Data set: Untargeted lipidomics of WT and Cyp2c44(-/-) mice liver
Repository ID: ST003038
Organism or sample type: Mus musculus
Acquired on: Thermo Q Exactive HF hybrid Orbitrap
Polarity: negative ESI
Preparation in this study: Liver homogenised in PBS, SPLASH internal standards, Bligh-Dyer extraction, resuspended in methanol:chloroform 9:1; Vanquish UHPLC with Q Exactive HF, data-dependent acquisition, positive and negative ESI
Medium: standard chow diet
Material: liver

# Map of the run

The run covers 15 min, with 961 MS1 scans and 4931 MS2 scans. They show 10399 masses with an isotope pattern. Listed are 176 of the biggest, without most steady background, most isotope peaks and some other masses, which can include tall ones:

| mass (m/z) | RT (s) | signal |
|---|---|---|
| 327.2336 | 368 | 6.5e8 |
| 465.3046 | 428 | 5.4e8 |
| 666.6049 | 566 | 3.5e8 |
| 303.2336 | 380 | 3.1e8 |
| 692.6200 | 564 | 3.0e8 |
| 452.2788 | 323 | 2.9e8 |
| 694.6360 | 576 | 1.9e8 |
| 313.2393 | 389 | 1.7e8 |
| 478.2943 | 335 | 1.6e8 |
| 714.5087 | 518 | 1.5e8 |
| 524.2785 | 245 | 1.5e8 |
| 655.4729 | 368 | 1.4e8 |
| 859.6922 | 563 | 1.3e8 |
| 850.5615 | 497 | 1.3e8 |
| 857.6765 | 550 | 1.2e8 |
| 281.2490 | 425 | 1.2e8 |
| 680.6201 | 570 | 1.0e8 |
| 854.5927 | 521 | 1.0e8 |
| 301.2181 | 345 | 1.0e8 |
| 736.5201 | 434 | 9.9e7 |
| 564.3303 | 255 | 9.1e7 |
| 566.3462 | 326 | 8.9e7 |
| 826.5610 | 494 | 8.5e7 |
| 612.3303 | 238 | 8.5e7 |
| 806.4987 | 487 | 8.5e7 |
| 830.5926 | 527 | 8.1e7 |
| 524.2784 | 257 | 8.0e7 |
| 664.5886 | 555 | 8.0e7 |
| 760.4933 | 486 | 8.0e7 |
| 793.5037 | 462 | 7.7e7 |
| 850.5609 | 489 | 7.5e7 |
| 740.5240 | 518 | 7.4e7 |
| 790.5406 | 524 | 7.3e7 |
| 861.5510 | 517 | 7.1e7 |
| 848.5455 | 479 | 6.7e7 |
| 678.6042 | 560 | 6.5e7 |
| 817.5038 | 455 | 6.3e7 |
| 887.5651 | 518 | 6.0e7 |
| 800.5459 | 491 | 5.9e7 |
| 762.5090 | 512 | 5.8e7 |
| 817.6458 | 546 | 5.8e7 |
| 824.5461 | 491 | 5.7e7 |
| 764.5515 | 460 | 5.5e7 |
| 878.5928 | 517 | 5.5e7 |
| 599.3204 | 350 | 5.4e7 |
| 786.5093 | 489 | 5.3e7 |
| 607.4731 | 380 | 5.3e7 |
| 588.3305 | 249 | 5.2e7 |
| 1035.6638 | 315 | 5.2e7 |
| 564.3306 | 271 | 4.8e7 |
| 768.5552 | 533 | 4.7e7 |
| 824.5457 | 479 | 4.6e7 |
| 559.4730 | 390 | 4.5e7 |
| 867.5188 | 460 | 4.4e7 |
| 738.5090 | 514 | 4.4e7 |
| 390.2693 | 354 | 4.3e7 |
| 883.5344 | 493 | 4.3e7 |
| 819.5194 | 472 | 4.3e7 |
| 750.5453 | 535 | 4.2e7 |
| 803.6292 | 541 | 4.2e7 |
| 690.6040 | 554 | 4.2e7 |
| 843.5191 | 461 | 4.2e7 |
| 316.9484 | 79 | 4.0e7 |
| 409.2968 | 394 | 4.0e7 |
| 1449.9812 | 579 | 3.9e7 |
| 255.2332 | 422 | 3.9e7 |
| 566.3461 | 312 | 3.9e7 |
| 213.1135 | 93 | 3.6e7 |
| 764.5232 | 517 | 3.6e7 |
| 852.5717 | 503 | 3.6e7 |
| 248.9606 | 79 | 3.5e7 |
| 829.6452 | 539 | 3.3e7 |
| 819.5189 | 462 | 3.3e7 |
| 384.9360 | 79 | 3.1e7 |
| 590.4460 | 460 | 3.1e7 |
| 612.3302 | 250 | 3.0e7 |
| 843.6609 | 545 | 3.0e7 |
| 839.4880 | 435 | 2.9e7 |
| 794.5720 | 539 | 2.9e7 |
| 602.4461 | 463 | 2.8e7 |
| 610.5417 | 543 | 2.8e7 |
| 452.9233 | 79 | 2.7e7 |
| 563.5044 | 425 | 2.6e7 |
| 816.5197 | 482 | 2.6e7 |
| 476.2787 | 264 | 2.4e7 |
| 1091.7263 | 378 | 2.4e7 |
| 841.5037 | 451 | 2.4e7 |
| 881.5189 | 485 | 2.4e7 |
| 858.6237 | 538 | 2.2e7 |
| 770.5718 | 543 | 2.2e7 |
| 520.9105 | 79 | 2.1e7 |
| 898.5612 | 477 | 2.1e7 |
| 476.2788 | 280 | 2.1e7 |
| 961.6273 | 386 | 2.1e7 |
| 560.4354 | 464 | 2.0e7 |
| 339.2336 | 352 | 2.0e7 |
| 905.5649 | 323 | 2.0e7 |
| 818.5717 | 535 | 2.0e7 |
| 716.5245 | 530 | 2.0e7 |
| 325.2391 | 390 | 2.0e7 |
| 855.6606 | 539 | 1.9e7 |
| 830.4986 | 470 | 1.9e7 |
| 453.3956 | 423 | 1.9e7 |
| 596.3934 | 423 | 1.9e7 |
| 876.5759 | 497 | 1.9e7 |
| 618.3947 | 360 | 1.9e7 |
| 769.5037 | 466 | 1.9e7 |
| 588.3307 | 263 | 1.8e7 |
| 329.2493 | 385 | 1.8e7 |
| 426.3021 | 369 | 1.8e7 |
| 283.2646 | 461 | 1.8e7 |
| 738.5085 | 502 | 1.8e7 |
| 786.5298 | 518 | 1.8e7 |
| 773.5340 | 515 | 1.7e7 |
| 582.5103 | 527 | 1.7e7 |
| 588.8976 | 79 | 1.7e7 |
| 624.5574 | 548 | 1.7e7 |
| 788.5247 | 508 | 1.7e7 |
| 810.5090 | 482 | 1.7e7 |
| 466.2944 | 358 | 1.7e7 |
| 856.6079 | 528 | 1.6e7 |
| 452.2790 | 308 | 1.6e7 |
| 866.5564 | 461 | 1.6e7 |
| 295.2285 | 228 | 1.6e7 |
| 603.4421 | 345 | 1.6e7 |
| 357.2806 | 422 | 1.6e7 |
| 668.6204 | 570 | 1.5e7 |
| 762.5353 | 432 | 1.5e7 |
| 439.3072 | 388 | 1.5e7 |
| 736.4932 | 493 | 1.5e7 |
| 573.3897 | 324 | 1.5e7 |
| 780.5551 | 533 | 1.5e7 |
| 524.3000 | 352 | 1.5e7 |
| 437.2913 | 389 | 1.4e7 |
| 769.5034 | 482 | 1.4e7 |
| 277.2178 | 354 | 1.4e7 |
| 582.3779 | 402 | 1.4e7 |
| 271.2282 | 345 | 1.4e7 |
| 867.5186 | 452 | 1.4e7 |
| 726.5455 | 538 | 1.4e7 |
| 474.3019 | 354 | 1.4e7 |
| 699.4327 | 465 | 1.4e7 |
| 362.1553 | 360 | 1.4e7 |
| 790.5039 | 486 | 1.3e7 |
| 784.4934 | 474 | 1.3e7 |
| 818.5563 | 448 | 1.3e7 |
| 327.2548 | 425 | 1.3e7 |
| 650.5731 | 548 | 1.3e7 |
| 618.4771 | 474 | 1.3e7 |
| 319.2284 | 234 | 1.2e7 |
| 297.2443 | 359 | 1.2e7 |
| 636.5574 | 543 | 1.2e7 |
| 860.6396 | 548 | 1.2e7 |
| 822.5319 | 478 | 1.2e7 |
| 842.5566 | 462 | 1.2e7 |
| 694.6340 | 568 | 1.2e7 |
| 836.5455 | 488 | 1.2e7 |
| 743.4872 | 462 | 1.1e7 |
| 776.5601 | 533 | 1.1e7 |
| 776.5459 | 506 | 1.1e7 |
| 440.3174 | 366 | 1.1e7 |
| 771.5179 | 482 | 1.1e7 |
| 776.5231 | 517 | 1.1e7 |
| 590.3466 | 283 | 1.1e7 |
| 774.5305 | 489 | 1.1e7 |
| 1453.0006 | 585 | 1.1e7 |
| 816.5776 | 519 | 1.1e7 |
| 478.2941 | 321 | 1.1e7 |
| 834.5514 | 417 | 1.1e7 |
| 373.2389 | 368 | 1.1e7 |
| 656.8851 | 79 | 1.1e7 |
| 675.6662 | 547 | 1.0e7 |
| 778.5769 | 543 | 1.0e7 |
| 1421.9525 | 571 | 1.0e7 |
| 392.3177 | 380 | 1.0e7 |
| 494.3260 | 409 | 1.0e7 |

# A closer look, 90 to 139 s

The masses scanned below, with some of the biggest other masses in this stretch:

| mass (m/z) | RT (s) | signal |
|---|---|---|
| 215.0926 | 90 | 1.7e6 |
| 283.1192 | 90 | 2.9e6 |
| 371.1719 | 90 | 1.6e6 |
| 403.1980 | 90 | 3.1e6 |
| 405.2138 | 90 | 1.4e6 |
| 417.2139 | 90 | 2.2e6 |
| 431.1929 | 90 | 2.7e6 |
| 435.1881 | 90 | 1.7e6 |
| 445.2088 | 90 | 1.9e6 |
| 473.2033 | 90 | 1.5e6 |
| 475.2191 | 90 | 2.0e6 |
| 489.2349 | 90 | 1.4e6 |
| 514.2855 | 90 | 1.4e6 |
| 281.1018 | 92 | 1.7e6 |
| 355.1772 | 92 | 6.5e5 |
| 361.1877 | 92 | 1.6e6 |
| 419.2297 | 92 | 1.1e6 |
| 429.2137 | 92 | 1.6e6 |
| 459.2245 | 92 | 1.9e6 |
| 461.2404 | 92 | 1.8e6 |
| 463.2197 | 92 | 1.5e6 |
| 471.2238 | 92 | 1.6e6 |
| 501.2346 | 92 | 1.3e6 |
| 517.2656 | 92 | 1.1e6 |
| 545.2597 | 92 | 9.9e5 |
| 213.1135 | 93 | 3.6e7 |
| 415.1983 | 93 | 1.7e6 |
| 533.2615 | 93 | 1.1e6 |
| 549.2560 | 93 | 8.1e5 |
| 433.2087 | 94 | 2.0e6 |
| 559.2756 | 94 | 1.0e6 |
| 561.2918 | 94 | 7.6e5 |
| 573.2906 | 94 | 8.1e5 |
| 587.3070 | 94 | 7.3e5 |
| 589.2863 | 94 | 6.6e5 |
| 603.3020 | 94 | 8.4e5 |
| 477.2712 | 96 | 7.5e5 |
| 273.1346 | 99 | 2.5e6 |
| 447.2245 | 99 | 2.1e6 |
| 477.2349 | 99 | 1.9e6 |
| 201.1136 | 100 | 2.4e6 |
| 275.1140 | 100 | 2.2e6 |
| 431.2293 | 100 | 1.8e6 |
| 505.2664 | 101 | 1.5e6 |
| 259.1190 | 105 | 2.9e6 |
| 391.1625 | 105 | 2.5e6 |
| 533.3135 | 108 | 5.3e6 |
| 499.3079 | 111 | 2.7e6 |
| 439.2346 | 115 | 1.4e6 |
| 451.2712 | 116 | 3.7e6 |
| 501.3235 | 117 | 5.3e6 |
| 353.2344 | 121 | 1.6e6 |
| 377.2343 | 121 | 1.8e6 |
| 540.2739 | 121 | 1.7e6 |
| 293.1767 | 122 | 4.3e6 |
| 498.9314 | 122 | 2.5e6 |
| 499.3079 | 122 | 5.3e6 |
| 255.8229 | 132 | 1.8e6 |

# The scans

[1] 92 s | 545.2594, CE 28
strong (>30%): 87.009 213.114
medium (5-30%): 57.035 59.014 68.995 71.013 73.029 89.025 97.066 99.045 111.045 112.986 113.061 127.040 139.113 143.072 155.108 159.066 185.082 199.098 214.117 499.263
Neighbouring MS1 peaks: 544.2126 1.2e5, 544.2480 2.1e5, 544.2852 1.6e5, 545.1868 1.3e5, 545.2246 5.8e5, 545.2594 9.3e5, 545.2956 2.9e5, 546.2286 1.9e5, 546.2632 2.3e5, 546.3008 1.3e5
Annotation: Fragments with one fitting formula: 155.108 C9H15O2-, 143.072 C7H11O3-, 139.113 C9H15O-, 127.040 C6H7O3-, 113.061 C6H9O2-, 111.045 C6H7O2-, 99.045 C5H7O2-, 97.066 C6H9O-, 89.025 C3H5O3-, 87.009 C3H3O3-, 73.029 C3H5O2-, 59.014 C2H3O2-, 57.035 C3H5O-. Formula: undetermined. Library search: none. The spectrum may be mixed.

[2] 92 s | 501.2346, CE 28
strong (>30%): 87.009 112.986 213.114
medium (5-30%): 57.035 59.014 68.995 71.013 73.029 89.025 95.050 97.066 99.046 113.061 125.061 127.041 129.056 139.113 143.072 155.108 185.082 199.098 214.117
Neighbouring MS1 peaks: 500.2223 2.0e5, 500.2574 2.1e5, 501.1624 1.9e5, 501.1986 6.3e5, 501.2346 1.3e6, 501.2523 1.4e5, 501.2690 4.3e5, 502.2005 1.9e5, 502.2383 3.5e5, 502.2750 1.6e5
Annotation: Tentative composition C24H37O11-. Estimated probability 0.63. The spectrum may be mixed.
Peak formulas, by exact mass: m/z 213.114 C11H17O4-; m/z 199.098 C10H15O4-; m/z 185.082 C9H13O4-; m/z 155.108 C9H15O2-; m/z 143.072 C7H11O3-; m/z 139.113 C9H15O-; m/z 129.056 C6H9O3-; m/z 127.041 C6H7O3-; m/z 125.061 C7H9O2-; m/z 113.061 C6H9O2-; m/z 99.046 C5H7O2-; m/z 97.066 C6H9O-; m/z 95.050 C6H7O-; m/z 89.025 C3H5O3-; m/z 87.009 C3H3O3-; m/z 73.029 C3H5O2-; m/z 71.013 C3H3O2-; m/z 59.014 C2H3O2-; m/z 57.035 C3H5O-

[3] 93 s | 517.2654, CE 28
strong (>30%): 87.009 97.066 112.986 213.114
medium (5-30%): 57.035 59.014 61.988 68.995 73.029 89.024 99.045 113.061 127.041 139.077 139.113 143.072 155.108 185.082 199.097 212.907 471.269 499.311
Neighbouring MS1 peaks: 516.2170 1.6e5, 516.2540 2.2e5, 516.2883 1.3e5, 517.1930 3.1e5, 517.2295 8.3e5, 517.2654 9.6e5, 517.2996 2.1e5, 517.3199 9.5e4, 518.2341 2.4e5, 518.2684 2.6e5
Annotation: Tentative composition C25H41O11-. Estimated probability 0.77. The spectrum may be mixed.
Peak formulas, by exact mass: m/z 213.114 C11H17O4-; m/z 199.097 C10H15O4-; m/z 185.082 C9H13O4-; m/z 155.108 C9H15O2-; m/z 143.072 C7H11O3-; m/z 139.113 C9H15O-; m/z 139.077 C8H11O2-; m/z 127.041 C6H7O3-; m/z 113.061 C6H9O2-; m/z 99.045 C5H7O2-; m/z 97.066 C6H9O-; m/z 89.024 C3H5O3-; m/z 87.009 C3H3O3-; m/z 73.029 C3H5O2-; m/z 59.014 C2H3O2-; m/z 57.035 C3H5O-

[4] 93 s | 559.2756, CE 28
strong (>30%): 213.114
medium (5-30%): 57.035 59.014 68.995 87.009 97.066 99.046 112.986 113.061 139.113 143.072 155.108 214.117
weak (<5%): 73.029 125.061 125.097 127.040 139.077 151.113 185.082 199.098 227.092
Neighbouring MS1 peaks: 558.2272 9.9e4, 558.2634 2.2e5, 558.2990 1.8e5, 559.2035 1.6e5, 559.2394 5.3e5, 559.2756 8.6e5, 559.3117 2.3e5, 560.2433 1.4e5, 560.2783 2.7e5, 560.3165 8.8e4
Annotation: Fragments with one fitting formula: 155.108 C9H15O2-, 143.072 C7H11O3-, 139.113 C9H15O-, 113.061 C6H9O2-, 99.046 C5H7O2-, 97.066 C6H9O-, 87.009 C3H3O3-, 59.014 C2H3O2-, 57.035 C3H5O-. Formula: undetermined. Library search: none. The spectrum may be mixed.

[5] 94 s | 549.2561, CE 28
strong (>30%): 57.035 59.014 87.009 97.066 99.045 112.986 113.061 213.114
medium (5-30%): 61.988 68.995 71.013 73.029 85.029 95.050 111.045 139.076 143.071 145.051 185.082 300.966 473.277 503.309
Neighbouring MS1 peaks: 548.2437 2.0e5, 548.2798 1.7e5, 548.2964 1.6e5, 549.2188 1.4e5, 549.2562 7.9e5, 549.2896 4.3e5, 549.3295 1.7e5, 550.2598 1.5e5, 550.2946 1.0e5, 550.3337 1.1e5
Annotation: Tentative composition C25H41O13-. Another ion of the same compound would help confirm this. Estimated probability 0.58.
Peak formulas, by exact mass: m/z 213.114 C11H17O4-; m/z 185.082 C9H13O4-; m/z 145.051 C6H9O4-; m/z 143.071 C7H11O3-; m/z 139.076 C8H11O2-; m/z 113.061 C6H9O2-; m/z 111.045 C6H7O2-; m/z 99.045 C5H7O2-; m/z 97.066 C6H9O-; m/z 95.050 C6H7O-; m/z 87.009 C3H3O3-; m/z 85.029 C4H5O2-; m/z 73.029 C3H5O2-; m/z 71.013 C3H3O2-; m/z 59.014 C2H3O2-; m/z 57.035 C3H5O-

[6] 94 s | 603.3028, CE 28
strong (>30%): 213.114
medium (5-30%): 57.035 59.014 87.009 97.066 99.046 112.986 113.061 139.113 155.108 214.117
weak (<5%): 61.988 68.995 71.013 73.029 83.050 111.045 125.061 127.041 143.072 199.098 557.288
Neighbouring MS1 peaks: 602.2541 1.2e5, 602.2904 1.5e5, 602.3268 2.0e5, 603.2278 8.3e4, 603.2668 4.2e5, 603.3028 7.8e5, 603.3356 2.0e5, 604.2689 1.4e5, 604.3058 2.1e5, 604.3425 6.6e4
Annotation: Fragments with one fitting formula: 155.108 C9H15O2-, 139.113 C9H15O-, 113.061 C6H9O2-, 99.046 C5H7O2-, 97.066 C6H9O-, 87.009 C3H3O3-, 59.014 C2H3O2-, 57.035 C3H5O-. Formula: undetermined. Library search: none.

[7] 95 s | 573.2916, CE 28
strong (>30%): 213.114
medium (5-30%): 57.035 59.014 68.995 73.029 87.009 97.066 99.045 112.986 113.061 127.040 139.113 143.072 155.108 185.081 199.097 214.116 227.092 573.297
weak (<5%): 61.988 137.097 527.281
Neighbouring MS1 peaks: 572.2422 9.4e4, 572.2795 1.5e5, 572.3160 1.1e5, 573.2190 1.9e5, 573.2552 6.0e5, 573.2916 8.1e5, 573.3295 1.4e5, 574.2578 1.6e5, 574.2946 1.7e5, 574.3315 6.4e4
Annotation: Tentative composition C28H45O12-. Another ion of the same compound would help confirm this. Estimated probability 0.64. The spectrum may be mixed.
Peak formulas, by exact mass: m/z 573.297 precursor; m/z 227.092 C11H15O5-; m/z 213.114 C11H17O4-; m/z 199.097 C10H15O4-; m/z 185.081 C9H13O4-; m/z 155.108 C9H15O2-; m/z 143.072 C7H11O3-; m/z 139.113 C9H15O-; m/z 137.097 C9H13O-; m/z 127.040 C6H7O3-; m/z 113.061 C6H9O2-; m/z 99.045 C5H7O2-; m/z 97.066 C6H9O-; m/z 87.009 C3H3O3-; m/z 73.029 C3H5O2-; m/z 59.014 C2H3O2-; m/z 57.035 C3H5O-

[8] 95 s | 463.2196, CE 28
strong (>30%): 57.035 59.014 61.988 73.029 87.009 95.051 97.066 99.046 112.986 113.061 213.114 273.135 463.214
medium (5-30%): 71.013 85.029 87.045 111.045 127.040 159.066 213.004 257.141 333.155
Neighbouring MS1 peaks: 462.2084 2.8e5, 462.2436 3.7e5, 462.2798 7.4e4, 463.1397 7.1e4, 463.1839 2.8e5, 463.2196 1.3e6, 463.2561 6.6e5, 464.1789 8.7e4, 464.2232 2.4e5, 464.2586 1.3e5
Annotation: Fragments with one fitting formula: 127.040 C6H7O3-, 113.061 C6H9O2-, 111.045 C6H7O2-, 99.046 C5H7O2-, 97.066 C6H9O-, 95.051 C6H7O-, 87.045 C4H7O2-, 87.009 C3H3O3-, 85.029 C4H5O2-, 73.029 C3H5O2-, 59.014 C2H3O2-, 57.035 C3H5O-. Candidate ion formulas, none certain: C22H31N4O7-, score 0.09. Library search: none.

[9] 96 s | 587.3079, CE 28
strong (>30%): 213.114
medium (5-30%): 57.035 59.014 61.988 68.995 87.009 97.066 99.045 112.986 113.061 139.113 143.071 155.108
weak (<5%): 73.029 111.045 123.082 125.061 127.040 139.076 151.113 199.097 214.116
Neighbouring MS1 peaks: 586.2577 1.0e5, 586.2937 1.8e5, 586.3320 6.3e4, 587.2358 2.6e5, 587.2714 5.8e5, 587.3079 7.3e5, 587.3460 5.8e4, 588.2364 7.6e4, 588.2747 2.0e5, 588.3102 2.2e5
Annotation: Tentative composition C29H47O12-. The call may need more than this one scan. Estimated probability 0.72. The spectrum may be mixed.
Peak formulas, by exact mass: m/z 213.114 C11H17O4-; m/z 155.108 C9H15O2-; m/z 143.071 C7H11O3-; m/z 139.113 C9H15O-; m/z 113.061 C6H9O2-; m/z 99.045 C5H7O2-; m/z 97.066 C6H9O-; m/z 87.009 C3H3O3-; m/z 59.014 C2H3O2-; m/z 57.035 C3H5O-

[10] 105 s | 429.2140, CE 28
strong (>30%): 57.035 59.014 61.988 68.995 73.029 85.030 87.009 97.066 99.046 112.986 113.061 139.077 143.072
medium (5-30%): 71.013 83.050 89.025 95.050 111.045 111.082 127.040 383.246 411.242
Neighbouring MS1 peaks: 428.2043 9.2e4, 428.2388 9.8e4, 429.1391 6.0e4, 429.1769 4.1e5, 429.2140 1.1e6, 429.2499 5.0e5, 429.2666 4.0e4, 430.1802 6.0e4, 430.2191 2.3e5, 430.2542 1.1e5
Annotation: Tentative composition C21H33O9-. Another ion of the same compound would help confirm this. Estimated probability 0.73.
Peak formulas, by exact mass: m/z 143.072 C7H11O3-; m/z 139.077 C8H11O2-; m/z 127.040 C6H7O3-; m/z 113.061 C6H9O2-; m/z 111.082 C7H11O-; m/z 111.045 C6H7O2-; m/z 99.046 C5H7O2-; m/z 97.066 C6H9O-; m/z 95.050 C6H7O-; m/z 89.025 C3H5O3-; m/z 87.009 C3H3O3-; m/z 85.030 C4H5O2-; m/z 83.050 C5H7O-; m/z 73.029 C3H5O2-; m/z 71.013 C3H3O2-; m/z 59.014 C2H3O2-; m/z 57.035 C3H5O-

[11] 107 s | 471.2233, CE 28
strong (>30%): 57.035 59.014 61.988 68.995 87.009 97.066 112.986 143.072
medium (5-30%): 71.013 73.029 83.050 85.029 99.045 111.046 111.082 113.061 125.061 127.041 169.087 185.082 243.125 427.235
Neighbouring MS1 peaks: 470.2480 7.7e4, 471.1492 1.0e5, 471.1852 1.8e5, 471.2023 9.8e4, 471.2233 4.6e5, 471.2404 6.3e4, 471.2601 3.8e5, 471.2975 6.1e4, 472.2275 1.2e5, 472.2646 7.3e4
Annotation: Fragments with one fitting formula: 143.072 C7H11O3-, 127.041 C6H7O3-, 125.061 C7H9O2-, 113.061 C6H9O2-, 111.082 C7H11O-, 111.046 C6H7O2-, 99.045 C5H7O2-, 97.066 C6H9O-, 87.009 C3H3O3-, 85.029 C4H5O2-, 83.050 C5H7O-, 59.014 C2H3O2-, 57.035 C3H5O-. Formula: undetermined. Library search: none. The spectrum may be mixed.

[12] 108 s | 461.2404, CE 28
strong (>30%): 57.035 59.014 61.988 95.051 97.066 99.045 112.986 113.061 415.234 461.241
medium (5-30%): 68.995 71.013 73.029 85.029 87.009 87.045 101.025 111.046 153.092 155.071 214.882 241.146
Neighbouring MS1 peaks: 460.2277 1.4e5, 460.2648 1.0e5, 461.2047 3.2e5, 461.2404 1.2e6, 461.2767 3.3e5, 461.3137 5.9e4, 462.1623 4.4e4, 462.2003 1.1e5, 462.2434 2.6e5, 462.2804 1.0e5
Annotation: Tentative composition C22H37O10-. Estimated probability 0.84.
Peak formulas, by exact mass: m/z 461.241 precursor; m/z 415.234 C21H35O8- (loss of CH2O2); m/z 241.146 C13H21O4-; m/z 155.071 C8H11O3-; m/z 153.092 C9H13O2-; m/z 113.061 C6H9O2-; m/z 111.046 C6H7O2-; m/z 101.025 C4H5O3-; m/z 99.045 C5H7O2-; m/z 97.066 C6H9O-; m/z 95.051 C6H7O-; m/z 87.045 C4H7O2-; m/z 87.009 C3H3O3-; m/z 85.029 C4H5O2-; m/z 73.029 C3H5O2-; m/z 71.013 C3H3O2-; m/z 59.014 C2H3O2-; m/z 57.035 C3H5O-

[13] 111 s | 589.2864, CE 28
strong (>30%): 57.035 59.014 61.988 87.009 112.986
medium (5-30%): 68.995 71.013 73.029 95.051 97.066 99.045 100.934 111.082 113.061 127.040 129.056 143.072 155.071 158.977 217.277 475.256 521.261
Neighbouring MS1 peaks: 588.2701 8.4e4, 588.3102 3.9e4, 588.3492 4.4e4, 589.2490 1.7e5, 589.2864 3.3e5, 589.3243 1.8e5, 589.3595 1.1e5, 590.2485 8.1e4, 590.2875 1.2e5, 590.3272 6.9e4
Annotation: Fragments with one fitting formula: 143.072 C7H11O3-, 129.056 C6H9O3-, 127.040 C6H7O3-, 113.061 C6H9O2-, 111.082 C7H11O-, 99.045 C5H7O2-, 97.066 C6H9O-, 95.051 C6H7O-, 87.009 C3H3O3-, 59.014 C2H3O2-, 57.035 C3H5O-. Formula: undetermined. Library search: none. The spectrum may be mixed.

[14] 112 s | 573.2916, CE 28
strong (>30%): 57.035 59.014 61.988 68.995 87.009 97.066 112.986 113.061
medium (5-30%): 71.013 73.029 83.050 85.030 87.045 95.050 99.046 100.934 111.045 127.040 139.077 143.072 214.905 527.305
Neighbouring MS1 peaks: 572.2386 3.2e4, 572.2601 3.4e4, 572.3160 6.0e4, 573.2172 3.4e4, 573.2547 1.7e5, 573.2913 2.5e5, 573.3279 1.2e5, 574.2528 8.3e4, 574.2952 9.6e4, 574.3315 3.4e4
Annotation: Tentative composition C28H45O12-. Another ion of the same compound would help confirm this. Estimated probability 0.54. The spectrum may be mixed.
Peak formulas, by exact mass: m/z 143.072 C7H11O3-; m/z 139.077 C8H11O2-; m/z 127.040 C6H7O3-; m/z 113.061 C6H9O2-; m/z 111.045 C6H7O2-; m/z 99.046 C5H7O2-; m/z 97.066 C6H9O-; m/z 95.050 C6H7O-; m/z 87.045 C4H7O2-; m/z 87.009 C3H3O3-; m/z 85.030 C4H5O2-; m/z 83.050 C5H7O-; m/z 73.029 C3H5O2-; m/z 71.013 C3H3O2-; m/z 59.014 C2H3O2-; m/z 57.035 C3H5O-

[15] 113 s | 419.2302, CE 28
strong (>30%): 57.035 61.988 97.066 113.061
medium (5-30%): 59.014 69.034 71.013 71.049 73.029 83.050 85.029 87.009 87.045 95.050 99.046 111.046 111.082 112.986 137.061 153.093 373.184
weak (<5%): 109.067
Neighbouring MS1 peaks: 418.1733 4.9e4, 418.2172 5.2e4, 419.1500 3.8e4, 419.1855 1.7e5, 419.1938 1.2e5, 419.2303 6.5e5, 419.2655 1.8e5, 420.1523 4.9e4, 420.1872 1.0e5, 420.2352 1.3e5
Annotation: Tentative composition C20H35O9-. Another ion of the same compound would help confirm this. Estimated probability 0.80.
Peak formulas, by exact mass: m/z 153.093 C9H13O2-; m/z 137.061 C8H9O2-; m/z 113.061 C6H9O2-; m/z 111.082 C7H11O-; m/z 111.046 C6H7O2-; m/z 109.067 C7H9O-; m/z 99.046 C5H7O2-; m/z 97.066 C6H9O-; m/z 95.050 C6H7O-; m/z 87.045 C4H7O2-; m/z 87.009 C3H3O3-; m/z 85.029 C4H5O2-; m/z 83.050 C5H7O-; m/z 73.029 C3H5O2-; m/z 71.049 C4H7O-; m/z 71.013 C3H3O2-; m/z 59.014 C2H3O2-; m/z 57.035 C3H5O-

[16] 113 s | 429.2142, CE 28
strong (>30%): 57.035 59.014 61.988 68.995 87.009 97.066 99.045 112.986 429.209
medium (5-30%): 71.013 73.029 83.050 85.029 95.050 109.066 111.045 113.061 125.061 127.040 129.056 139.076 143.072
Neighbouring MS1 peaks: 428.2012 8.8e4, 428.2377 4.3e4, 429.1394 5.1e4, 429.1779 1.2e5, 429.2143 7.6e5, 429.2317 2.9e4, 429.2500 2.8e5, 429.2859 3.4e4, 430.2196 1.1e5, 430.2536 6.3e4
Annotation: Fragments with one fitting formula: 143.072 C7H11O3-, 129.056 C6H9O3-, 127.040 C6H7O3-, 113.061 C6H9O2-, 111.045 C6H7O2-, 109.066 C7H9O-, 99.045 C5H7O2-, 97.066 C6H9O-, 87.009 C3H3O3-, 85.029 C4H5O2-, 59.014 C2H3O2-, 57.035 C3H5O-. Formula: undetermined. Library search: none.

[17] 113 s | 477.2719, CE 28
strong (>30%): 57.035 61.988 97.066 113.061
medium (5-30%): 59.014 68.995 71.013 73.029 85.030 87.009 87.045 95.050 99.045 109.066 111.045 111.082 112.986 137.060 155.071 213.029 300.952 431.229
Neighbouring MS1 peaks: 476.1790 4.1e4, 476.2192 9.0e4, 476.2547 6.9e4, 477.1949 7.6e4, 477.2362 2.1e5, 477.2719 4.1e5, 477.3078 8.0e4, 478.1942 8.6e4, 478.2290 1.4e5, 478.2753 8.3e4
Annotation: Fragments with one fitting formula: 113.061 C6H9O2-, 111.082 C7H11O-, 111.045 C6H7O2-, 109.066 C7H9O-, 99.045 C5H7O2-, 97.066 C6H9O-, 95.050 C6H7O-, 87.045 C4H7O2-, 87.009 C3H3O3-, 85.030 C4H5O2-, 59.014 C2H3O2-, 57.035 C3H5O-. Candidate ion formulas, none certain: C24H37N4O6-, score 0.16. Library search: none. The spectrum may be mixed.

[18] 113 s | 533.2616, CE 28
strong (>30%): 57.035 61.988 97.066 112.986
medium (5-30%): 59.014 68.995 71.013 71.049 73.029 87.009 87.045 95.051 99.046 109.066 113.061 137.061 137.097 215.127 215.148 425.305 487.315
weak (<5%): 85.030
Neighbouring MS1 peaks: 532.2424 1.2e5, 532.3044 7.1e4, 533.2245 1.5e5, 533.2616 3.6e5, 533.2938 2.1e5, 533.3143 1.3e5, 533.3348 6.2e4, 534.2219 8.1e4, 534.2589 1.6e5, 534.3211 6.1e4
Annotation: Tentative composition C25H41O12-. Another ion of the same compound would help confirm this. The spectrum may be mixed.

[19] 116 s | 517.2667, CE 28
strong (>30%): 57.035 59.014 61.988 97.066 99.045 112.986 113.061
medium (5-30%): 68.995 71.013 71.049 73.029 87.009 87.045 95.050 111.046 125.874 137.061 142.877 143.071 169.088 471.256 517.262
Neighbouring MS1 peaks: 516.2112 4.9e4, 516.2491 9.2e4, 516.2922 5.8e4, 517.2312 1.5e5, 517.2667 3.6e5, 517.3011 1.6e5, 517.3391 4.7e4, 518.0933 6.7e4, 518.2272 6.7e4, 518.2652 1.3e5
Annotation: Tentative composition C25H41O11-. Estimated probability 0.77. The spectrum may be mixed.
Peak formulas, by exact mass: m/z 517.262 precursor; m/z 169.088 C9H13O3-; m/z 143.071 C7H11O3-; m/z 137.061 C8H9O2-; m/z 113.061 C6H9O2-; m/z 111.046 C6H7O2-; m/z 99.045 C5H7O2-; m/z 97.066 C6H9O-; m/z 95.050 C6H7O-; m/z 87.045 C4H7O2-; m/z 87.009 C3H3O3-; m/z 73.029 C3H5O2-; m/z 71.013 C3H3O2-; m/z 59.014 C2H3O2-; m/z 57.035 C3H5O-

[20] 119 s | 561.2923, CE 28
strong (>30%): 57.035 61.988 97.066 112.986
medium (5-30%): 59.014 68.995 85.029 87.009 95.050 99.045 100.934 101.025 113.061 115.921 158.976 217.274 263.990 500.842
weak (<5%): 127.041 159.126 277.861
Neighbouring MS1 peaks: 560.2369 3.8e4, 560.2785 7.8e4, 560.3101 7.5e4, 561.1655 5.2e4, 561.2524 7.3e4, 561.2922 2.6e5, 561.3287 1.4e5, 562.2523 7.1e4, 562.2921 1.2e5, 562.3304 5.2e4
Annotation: Fragments with one fitting formula: 113.061 C6H9O2-, 101.025 C4H5O3-, 99.045 C5H7O2-, 97.066 C6H9O-, 95.050 C6H7O-, 87.009 C3H3O3-, 85.029 C4H5O2-, 59.014 C2H3O2-, 57.035 C3H5O-. Formula: undetermined. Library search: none. The spectrum may be mixed.

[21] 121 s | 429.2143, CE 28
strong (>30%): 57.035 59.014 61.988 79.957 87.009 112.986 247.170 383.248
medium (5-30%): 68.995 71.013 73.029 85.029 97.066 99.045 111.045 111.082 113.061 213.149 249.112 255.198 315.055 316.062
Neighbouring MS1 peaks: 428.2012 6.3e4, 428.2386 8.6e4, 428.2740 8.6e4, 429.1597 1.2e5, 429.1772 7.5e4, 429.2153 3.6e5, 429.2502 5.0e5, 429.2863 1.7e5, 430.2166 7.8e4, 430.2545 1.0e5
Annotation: Tentative composition C21H33O9-. Another ion of the same compound would help confirm this. Estimated probability 0.70. The spectrum may be mixed.
Peak formulas, by exact mass: m/z 247.170 C16H23O2- (loss of C5H10O7); m/z 213.149 C12H21O3-; m/z 113.061 C6H9O2-; m/z 111.082 C7H11O-; m/z 111.045 C6H7O2-; m/z 99.045 C5H7O2-; m/z 97.066 C6H9O-; m/z 87.009 C3H3O3-; m/z 85.029 C4H5O2-; m/z 73.029 C3H5O2-; m/z 59.014 C2H3O2-; m/z 57.035 C3H5O-

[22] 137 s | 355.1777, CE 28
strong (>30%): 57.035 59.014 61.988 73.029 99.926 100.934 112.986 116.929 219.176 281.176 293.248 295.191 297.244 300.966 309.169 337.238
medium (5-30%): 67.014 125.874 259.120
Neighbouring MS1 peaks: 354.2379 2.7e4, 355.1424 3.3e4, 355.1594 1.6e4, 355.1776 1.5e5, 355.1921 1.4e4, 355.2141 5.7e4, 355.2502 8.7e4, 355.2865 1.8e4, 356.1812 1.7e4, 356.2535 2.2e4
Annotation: Tentative composition C18H27O7-. Another ion of the same compound would help confirm this. The spectrum may be mixed.

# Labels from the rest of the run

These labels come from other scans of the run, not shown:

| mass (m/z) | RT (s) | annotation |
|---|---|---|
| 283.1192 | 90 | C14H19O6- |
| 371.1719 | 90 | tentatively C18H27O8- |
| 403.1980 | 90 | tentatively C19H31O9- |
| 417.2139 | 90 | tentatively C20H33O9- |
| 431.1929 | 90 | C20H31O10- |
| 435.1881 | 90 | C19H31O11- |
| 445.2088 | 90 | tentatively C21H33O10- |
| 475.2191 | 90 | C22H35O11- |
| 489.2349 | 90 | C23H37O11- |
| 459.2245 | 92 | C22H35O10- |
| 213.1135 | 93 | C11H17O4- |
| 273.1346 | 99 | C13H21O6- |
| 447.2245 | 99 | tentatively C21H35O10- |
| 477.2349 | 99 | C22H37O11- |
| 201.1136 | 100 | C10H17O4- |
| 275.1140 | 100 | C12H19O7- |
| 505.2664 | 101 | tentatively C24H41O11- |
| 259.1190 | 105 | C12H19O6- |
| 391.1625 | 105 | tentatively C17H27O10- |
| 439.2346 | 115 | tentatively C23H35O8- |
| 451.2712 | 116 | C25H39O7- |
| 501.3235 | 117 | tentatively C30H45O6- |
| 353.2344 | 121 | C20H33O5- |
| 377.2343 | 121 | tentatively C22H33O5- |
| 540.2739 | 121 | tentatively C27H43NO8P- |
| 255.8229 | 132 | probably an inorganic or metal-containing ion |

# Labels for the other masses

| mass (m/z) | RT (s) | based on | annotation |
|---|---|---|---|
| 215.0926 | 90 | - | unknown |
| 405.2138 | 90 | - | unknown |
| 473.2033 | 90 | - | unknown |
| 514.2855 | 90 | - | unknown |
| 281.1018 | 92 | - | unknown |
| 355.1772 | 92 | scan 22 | tentatively C18H27O7- (the spectrum may be mixed) |
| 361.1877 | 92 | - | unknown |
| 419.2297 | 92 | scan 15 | tentatively C20H35O9- |
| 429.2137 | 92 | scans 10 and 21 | tentatively C21H33O9- |
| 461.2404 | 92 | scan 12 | tentatively C22H37O10- |
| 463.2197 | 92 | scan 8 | unknown |
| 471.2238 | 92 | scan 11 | unknown |
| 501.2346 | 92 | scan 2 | tentatively C24H37O11- (the spectrum may be mixed) |
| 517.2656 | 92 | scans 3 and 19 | tentatively C25H41O11- (the spectrum may be mixed) |
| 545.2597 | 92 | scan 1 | unknown |
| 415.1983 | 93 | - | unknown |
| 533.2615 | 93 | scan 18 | tentatively C25H41O12- (the spectrum may be mixed) |
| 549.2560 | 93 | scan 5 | tentatively C25H41O13- |
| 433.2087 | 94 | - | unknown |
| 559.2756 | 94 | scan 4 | unknown |
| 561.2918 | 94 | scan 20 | unknown |
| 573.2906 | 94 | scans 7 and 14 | tentatively C28H45O12- (the spectrum may be mixed) |
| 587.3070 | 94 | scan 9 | tentatively C29H47O12- (the spectrum may be mixed) |
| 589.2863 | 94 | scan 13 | unknown |
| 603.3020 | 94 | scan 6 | unknown |
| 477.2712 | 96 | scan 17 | unknown |
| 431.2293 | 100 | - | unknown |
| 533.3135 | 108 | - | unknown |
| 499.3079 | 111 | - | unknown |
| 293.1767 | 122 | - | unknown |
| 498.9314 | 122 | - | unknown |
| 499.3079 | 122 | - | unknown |